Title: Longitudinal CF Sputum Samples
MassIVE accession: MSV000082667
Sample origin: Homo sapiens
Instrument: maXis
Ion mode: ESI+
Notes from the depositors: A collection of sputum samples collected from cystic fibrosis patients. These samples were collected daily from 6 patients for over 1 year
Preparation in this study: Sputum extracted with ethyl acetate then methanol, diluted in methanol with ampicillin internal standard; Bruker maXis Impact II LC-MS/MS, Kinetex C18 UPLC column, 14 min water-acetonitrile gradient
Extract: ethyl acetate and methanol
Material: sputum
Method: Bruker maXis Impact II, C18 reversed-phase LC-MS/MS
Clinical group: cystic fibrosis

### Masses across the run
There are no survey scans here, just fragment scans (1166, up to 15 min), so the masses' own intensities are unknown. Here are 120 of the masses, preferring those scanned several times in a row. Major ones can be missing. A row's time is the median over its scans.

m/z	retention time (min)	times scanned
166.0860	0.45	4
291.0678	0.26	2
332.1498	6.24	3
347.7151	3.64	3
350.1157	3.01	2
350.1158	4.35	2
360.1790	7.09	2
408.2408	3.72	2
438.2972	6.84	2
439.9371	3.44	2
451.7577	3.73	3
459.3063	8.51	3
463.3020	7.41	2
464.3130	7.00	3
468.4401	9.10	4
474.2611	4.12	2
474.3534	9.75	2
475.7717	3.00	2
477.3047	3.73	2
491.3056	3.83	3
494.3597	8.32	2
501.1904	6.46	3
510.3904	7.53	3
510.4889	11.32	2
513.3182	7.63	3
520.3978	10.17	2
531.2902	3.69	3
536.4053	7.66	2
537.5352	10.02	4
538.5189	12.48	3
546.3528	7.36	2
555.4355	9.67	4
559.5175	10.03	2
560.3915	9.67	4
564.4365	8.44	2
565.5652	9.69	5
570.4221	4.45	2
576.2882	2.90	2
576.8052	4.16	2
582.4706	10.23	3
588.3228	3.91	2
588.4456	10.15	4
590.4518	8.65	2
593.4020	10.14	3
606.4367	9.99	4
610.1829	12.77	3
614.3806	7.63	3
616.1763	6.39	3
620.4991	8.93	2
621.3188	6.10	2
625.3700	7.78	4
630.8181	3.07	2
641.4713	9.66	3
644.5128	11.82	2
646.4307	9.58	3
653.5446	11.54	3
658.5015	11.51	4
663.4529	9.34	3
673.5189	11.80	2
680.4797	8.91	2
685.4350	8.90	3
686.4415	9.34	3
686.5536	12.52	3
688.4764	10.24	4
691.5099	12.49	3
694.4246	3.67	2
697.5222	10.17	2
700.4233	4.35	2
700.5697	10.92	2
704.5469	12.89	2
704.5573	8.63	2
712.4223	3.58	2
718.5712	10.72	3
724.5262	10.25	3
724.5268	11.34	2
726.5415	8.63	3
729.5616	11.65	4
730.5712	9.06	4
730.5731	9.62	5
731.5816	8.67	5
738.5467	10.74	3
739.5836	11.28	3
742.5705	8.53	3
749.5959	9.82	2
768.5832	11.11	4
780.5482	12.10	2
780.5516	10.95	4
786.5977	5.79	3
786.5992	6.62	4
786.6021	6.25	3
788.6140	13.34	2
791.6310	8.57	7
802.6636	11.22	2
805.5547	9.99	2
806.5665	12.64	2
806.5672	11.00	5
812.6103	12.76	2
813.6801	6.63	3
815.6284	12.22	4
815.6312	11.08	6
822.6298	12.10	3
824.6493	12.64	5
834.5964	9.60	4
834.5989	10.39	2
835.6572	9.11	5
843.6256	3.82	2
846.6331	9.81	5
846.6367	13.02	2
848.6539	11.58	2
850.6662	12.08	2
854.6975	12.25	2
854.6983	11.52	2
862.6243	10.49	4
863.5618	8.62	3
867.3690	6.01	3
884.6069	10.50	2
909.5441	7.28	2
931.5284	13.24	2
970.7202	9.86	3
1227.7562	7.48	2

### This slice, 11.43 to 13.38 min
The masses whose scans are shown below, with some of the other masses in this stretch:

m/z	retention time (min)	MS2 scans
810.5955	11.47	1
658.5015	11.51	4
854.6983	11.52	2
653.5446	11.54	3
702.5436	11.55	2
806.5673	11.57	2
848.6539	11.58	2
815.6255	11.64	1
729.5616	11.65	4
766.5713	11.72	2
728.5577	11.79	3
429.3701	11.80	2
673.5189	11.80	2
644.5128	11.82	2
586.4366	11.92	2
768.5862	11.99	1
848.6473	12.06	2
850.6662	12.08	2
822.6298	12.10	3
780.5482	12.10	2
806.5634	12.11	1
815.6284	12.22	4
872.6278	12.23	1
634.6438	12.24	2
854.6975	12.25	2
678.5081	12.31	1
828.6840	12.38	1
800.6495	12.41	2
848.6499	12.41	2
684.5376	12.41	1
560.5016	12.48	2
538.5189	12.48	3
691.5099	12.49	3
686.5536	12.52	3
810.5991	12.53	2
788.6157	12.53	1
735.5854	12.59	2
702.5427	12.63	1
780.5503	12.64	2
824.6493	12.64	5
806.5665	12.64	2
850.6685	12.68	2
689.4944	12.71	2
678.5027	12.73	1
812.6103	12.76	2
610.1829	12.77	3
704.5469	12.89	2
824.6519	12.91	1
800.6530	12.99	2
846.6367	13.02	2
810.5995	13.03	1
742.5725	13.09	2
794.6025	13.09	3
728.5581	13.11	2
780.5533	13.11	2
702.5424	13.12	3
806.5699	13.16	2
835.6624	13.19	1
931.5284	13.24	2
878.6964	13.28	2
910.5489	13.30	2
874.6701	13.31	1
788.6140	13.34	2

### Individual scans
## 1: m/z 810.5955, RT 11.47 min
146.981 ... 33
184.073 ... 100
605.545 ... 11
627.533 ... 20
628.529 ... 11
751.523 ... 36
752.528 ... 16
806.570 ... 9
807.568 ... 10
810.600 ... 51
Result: The ion is C44H86NNaO8P+. Likely class: Glycerophospholipids.
Fragment ions: 146.981 C2H5NaO4P+; 605.545 C37H74NaO4+; 751.523 C41H77NaO8P+ loss of C3H9N; 810.600 precursor

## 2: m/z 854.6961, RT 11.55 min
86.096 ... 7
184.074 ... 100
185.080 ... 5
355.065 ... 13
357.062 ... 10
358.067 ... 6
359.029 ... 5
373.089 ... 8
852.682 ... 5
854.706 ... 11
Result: Lipid: PC O-42:3 (C50H96NO7P, [M+H]+).
Fragment ions: 86.096 C5H12N+; 854.706 precursor

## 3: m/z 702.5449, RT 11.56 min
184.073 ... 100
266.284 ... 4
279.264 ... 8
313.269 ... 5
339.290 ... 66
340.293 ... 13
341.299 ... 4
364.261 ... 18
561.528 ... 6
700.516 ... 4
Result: The ion is C39H77NO7P+.
Fragment ions: 266.284 C18H36N+; 339.290 C24H37N+•; 364.261 C18H39NO4P+

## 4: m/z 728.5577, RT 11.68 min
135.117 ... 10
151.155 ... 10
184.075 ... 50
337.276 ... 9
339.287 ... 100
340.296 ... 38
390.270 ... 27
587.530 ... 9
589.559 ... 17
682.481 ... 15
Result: The ion is C41H79NO7P+. Likely class: Glycerophospholipids.
Fragment ions: 135.117 C10H15+; 339.287 C21H39O3+

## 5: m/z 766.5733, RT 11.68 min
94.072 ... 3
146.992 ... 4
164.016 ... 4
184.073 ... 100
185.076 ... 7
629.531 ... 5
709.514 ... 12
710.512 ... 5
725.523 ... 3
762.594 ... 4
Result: Level 3: PC O-36:5 | C44H80NO7P | [M+H]+.
Fragment ions: 709.514 C41H74O7P+ loss of C3H7N; 710.512 C40H73NO7P+ loss of C4H8

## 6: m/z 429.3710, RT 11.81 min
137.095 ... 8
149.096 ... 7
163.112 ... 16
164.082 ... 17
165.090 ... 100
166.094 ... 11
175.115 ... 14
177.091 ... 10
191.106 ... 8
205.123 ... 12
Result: The ion is C29H49O2+.
Fragment ions: 137.095 C9H13O+; 149.096 C10H13O+; 163.112 C11H15O+; 164.082 C10H12O2+•; 165.090 C10H13O2+; 177.091 C11H13O2+; 191.106 C12H15O2+

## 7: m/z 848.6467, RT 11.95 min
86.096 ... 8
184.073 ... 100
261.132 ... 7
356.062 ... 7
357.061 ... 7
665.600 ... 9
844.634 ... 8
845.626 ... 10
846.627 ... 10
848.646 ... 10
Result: [M+H]+ of PC O-42:6, C50H90NO7P (rule-based lipid annotation).
Fragment ions: 86.096 C5H12N+; 848.646 precursor

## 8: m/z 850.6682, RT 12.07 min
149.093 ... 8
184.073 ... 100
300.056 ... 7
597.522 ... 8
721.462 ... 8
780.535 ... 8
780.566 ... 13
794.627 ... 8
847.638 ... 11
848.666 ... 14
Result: [M+H]+ of PC O-42:5, C50H92NO7P (rule-based lipid annotation).
Fragment ions: 597.522 C40H69O3+

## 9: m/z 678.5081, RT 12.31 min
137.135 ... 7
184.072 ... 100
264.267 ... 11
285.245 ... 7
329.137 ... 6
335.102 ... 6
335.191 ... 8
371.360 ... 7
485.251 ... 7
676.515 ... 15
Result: Level 3: PC 28:0 | C36H72NO8P | [M+H]+.
Fragment ions: 264.267 C18H34N+

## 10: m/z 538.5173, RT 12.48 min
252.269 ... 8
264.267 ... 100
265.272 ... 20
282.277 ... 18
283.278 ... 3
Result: Cer 18:1;O2/16:0, C34H67NO3, [M+H]+; ceramide by its class-specific fragments.
Fragment ions: 252.269 C17H34N+; 264.267 C18H34N+

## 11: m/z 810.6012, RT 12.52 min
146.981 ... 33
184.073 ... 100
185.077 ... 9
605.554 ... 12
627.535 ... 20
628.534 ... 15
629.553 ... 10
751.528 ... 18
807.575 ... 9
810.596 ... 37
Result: The ion is C44H86NNaO8P+. Likely class: Glycerophospholipids.
Fragment ions: 146.981 C2H5NaO4P+; 605.554 C42H71NO+•; 627.535 C41H71O4+; 810.596 precursor

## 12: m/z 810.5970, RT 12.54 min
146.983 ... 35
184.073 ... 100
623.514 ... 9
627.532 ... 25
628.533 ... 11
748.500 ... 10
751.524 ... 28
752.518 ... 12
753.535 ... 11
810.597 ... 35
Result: The ion is C44H86NNaO8P+. Likely class: Glycerophospholipids.
Fragment ions: 146.983 C4H4O4P+; 751.524 C41H77NaO8P+ loss of C3H9N; 752.518 C40H76NNaO8P+ loss of C4H10

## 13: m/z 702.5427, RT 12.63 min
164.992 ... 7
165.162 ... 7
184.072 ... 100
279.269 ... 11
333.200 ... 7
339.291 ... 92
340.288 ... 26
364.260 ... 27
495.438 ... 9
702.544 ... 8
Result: The ion is C39H77NO7P+.
Fragment ions: 279.269 C19H35O+; 339.291 C24H37N+•; 364.260 C18H39NO4P+; 495.438 C31H59O4+; 702.544 precursor

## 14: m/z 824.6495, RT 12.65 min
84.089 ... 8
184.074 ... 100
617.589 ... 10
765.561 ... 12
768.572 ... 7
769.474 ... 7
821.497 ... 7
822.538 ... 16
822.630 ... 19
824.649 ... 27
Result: ether phosphatidylcholine; PC O-40:4; C48H90NO7P; [M+H]+.

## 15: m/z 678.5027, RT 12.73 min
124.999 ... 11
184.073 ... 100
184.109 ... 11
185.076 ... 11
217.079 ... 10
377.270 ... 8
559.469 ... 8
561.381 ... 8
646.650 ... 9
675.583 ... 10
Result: Level 3: PC 28:0 | C36H72NO8P | [M+H]+. Sum composition; the individual chains are not resolved.
Fragment ions: 124.999 C2H6O4P+; 184.109 C6H19NO3P+

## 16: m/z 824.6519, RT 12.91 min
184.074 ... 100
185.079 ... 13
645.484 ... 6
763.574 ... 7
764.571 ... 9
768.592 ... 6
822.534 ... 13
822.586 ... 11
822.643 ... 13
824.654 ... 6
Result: Lipid: PC O-40:4 (C48H90NO7P, [M+H]+). Sum composition; the individual chains are not resolved.
Fragment ions: 645.484 C36H70O7P+ loss of C12H21N; 824.654 precursor

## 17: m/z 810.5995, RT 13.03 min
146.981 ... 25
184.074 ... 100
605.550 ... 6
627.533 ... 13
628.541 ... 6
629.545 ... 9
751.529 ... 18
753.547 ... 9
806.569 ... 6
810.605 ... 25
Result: The ion is C44H86NNaO8P+.
Fragment ions: 146.981 C2H5NaO4P+; 605.550 C39H73O4+; 629.545 C39H74NaO4+ loss of C5H12NO4P; 810.605 precursor

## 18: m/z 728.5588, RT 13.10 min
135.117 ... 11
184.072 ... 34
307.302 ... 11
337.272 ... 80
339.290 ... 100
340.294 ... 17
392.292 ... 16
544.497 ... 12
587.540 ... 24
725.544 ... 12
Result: The ion is C41H79NO7P+. Likely class: Glycerophospholipids.
Fragment ions: 135.117 C10H15+; 337.272 C21H37O3+; 339.290 C21H39O3+; 392.292 C20H43NO4P+; 587.540 C39H71O3+ loss of C2H8NO4P

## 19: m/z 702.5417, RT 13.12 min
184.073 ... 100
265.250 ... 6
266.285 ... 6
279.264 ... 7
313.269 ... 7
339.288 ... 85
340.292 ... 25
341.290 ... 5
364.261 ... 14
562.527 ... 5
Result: The ion is C39H77NO7P+. Likely class: Glycerophospholipids.
Fragment ions: 266.285 C18H36N+; 339.288 C21H39O3+

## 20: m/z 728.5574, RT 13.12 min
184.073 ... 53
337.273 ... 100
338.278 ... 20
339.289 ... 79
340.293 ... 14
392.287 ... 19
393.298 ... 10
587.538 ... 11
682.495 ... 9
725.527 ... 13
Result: The ion is C41H79NO7P+. Likely class: Glycerophospholipids.
Fragment ions: 337.273 C21H37O3+; 339.289 C21H39O3+; 393.298 C24H41O4+; 587.538 C39H71O3+ loss of C2H8NO4P

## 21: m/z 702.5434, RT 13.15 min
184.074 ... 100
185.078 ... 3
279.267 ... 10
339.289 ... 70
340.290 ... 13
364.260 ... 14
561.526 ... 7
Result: The ion is C39H77NO7P+. Likely class: Glycerophospholipids.
Fragment ions: 279.267 C19H35O+; 339.289 C21H39O3+; 364.260 C18H39NO4P+

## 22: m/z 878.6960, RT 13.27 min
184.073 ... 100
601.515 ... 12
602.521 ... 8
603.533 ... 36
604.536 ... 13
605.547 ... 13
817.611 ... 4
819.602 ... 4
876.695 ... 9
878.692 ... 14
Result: Likely formula C52H96NO7P ([M+H]+, ion C52H97NO7P+).
Fragment ions: 601.515 C39H69O4+; 603.533 C39H71O4+; 605.547 C39H73O4+; 878.692 precursor

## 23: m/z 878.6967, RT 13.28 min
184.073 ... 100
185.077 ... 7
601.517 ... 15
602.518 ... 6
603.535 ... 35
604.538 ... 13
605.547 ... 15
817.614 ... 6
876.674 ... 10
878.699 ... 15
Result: Likely formula C52H96NO7P ([M+H]+, ion C52H97NO7P+). Likely class: Glycerophospholipids.
Fragment ions: 601.517 C39H69O4+; 603.535 C39H71O4+; 605.547 C39H73O4+; 878.699 precursor

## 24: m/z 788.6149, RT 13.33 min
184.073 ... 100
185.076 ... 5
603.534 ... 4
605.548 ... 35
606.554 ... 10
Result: phosphatidylcholine; PC 36:1; C44H86NO8P; [M+H]+.
Fragment ions: 603.534 C39H71O4+; 605.548 C39H73O4+ loss of C5H14NO4P

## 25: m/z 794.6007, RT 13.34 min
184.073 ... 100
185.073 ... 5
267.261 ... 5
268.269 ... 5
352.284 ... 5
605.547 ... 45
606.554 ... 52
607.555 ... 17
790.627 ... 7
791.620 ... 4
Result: ether phosphatidylcholine; PC O-38:5; C46H84NO7P; [M+H]+.
Fragment ions: 352.284 C21H38NO3+; 605.547 C39H73O4+ loss of C7H12NO3P

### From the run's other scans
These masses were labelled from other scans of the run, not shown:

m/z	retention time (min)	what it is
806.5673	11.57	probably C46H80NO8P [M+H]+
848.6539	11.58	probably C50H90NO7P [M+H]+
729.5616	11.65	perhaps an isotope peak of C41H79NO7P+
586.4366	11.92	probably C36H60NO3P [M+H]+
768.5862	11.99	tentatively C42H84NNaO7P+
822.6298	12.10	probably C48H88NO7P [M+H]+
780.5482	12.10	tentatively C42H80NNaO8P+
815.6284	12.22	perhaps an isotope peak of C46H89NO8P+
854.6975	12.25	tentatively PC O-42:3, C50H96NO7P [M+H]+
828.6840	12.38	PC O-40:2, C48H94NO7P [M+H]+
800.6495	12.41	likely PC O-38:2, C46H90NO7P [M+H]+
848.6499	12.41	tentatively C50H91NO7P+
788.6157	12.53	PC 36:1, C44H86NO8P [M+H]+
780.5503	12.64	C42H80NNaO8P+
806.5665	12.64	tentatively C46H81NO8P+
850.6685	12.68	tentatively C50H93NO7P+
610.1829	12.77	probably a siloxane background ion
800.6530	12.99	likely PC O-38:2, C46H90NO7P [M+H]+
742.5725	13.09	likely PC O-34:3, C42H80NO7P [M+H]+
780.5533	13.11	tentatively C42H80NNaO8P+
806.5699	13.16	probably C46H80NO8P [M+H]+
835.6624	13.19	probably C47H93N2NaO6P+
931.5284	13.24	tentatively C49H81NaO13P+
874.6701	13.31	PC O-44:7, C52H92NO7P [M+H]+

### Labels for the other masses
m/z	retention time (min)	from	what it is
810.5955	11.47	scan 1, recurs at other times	C44H86NNaO8P+ (perhaps background, or a peak's tail)
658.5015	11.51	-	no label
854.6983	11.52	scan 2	PC O-42:3, C50H96NO7P [M+H]+
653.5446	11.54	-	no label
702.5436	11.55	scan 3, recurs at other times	C39H77NO7P+ (perhaps background, or a peak's tail)
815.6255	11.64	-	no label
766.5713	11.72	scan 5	PC O-36:5, C44H80NO7P [M+H]+
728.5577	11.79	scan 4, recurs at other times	C41H79NO7P+ (perhaps background, or a peak's tail)
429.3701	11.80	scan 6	C29H49O2+
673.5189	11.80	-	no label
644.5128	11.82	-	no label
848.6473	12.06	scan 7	PC O-42:6, C50H90NO7P [M+H]+
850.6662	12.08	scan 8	PC O-42:5, C50H92NO7P [M+H]+
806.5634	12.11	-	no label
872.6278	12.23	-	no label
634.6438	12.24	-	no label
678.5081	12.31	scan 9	PC 28:0, C36H72NO8P [M+H]+
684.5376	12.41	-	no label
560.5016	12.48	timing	probably [M+Na]+ of the molecule that gives 538.5189 (Cer 18:1;O2/16:0)
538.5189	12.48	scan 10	Cer 18:1;O2/16:0, C34H67NO3 [M+H]+
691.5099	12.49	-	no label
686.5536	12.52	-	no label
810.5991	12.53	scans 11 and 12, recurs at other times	C44H86NNaO8P+ (perhaps background, or a peak's tail)
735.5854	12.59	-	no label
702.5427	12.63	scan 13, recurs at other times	C39H77NO7P+ (perhaps background, or a peak's tail)
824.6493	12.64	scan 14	PC O-40:4, C48H90NO7P [M+H]+
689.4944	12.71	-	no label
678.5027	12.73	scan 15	PC 28:0, C36H72NO8P [M+H]+
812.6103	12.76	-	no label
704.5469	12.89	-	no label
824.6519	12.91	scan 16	PC O-40:4, C48H90NO7P [M+H]+
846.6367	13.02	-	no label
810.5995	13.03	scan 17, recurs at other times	C44H86NNaO8P+ (perhaps background, or a peak's tail)
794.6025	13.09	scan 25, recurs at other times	PC O-38:5, C46H84NO7P [M+H]+ (perhaps background, or a peak's tail)
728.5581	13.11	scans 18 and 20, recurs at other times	C41H79NO7P+ (perhaps background, or a peak's tail)
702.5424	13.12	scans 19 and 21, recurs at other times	C39H77NO7P+ (perhaps background, or a peak's tail)
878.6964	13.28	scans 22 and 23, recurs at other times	probably C52H96NO7P [M+H]+ (perhaps background, or a peak's tail)
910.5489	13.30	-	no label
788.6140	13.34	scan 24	PC 36:1, C44H86NO8P [M+H]+

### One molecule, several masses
- At 12.48 min, 2 masses probably come from one molecule, Cer 18:1;O2/16:0 (C34H67NO3): 538.5189 [M+H]+ and 560.5016 [M+Na]+.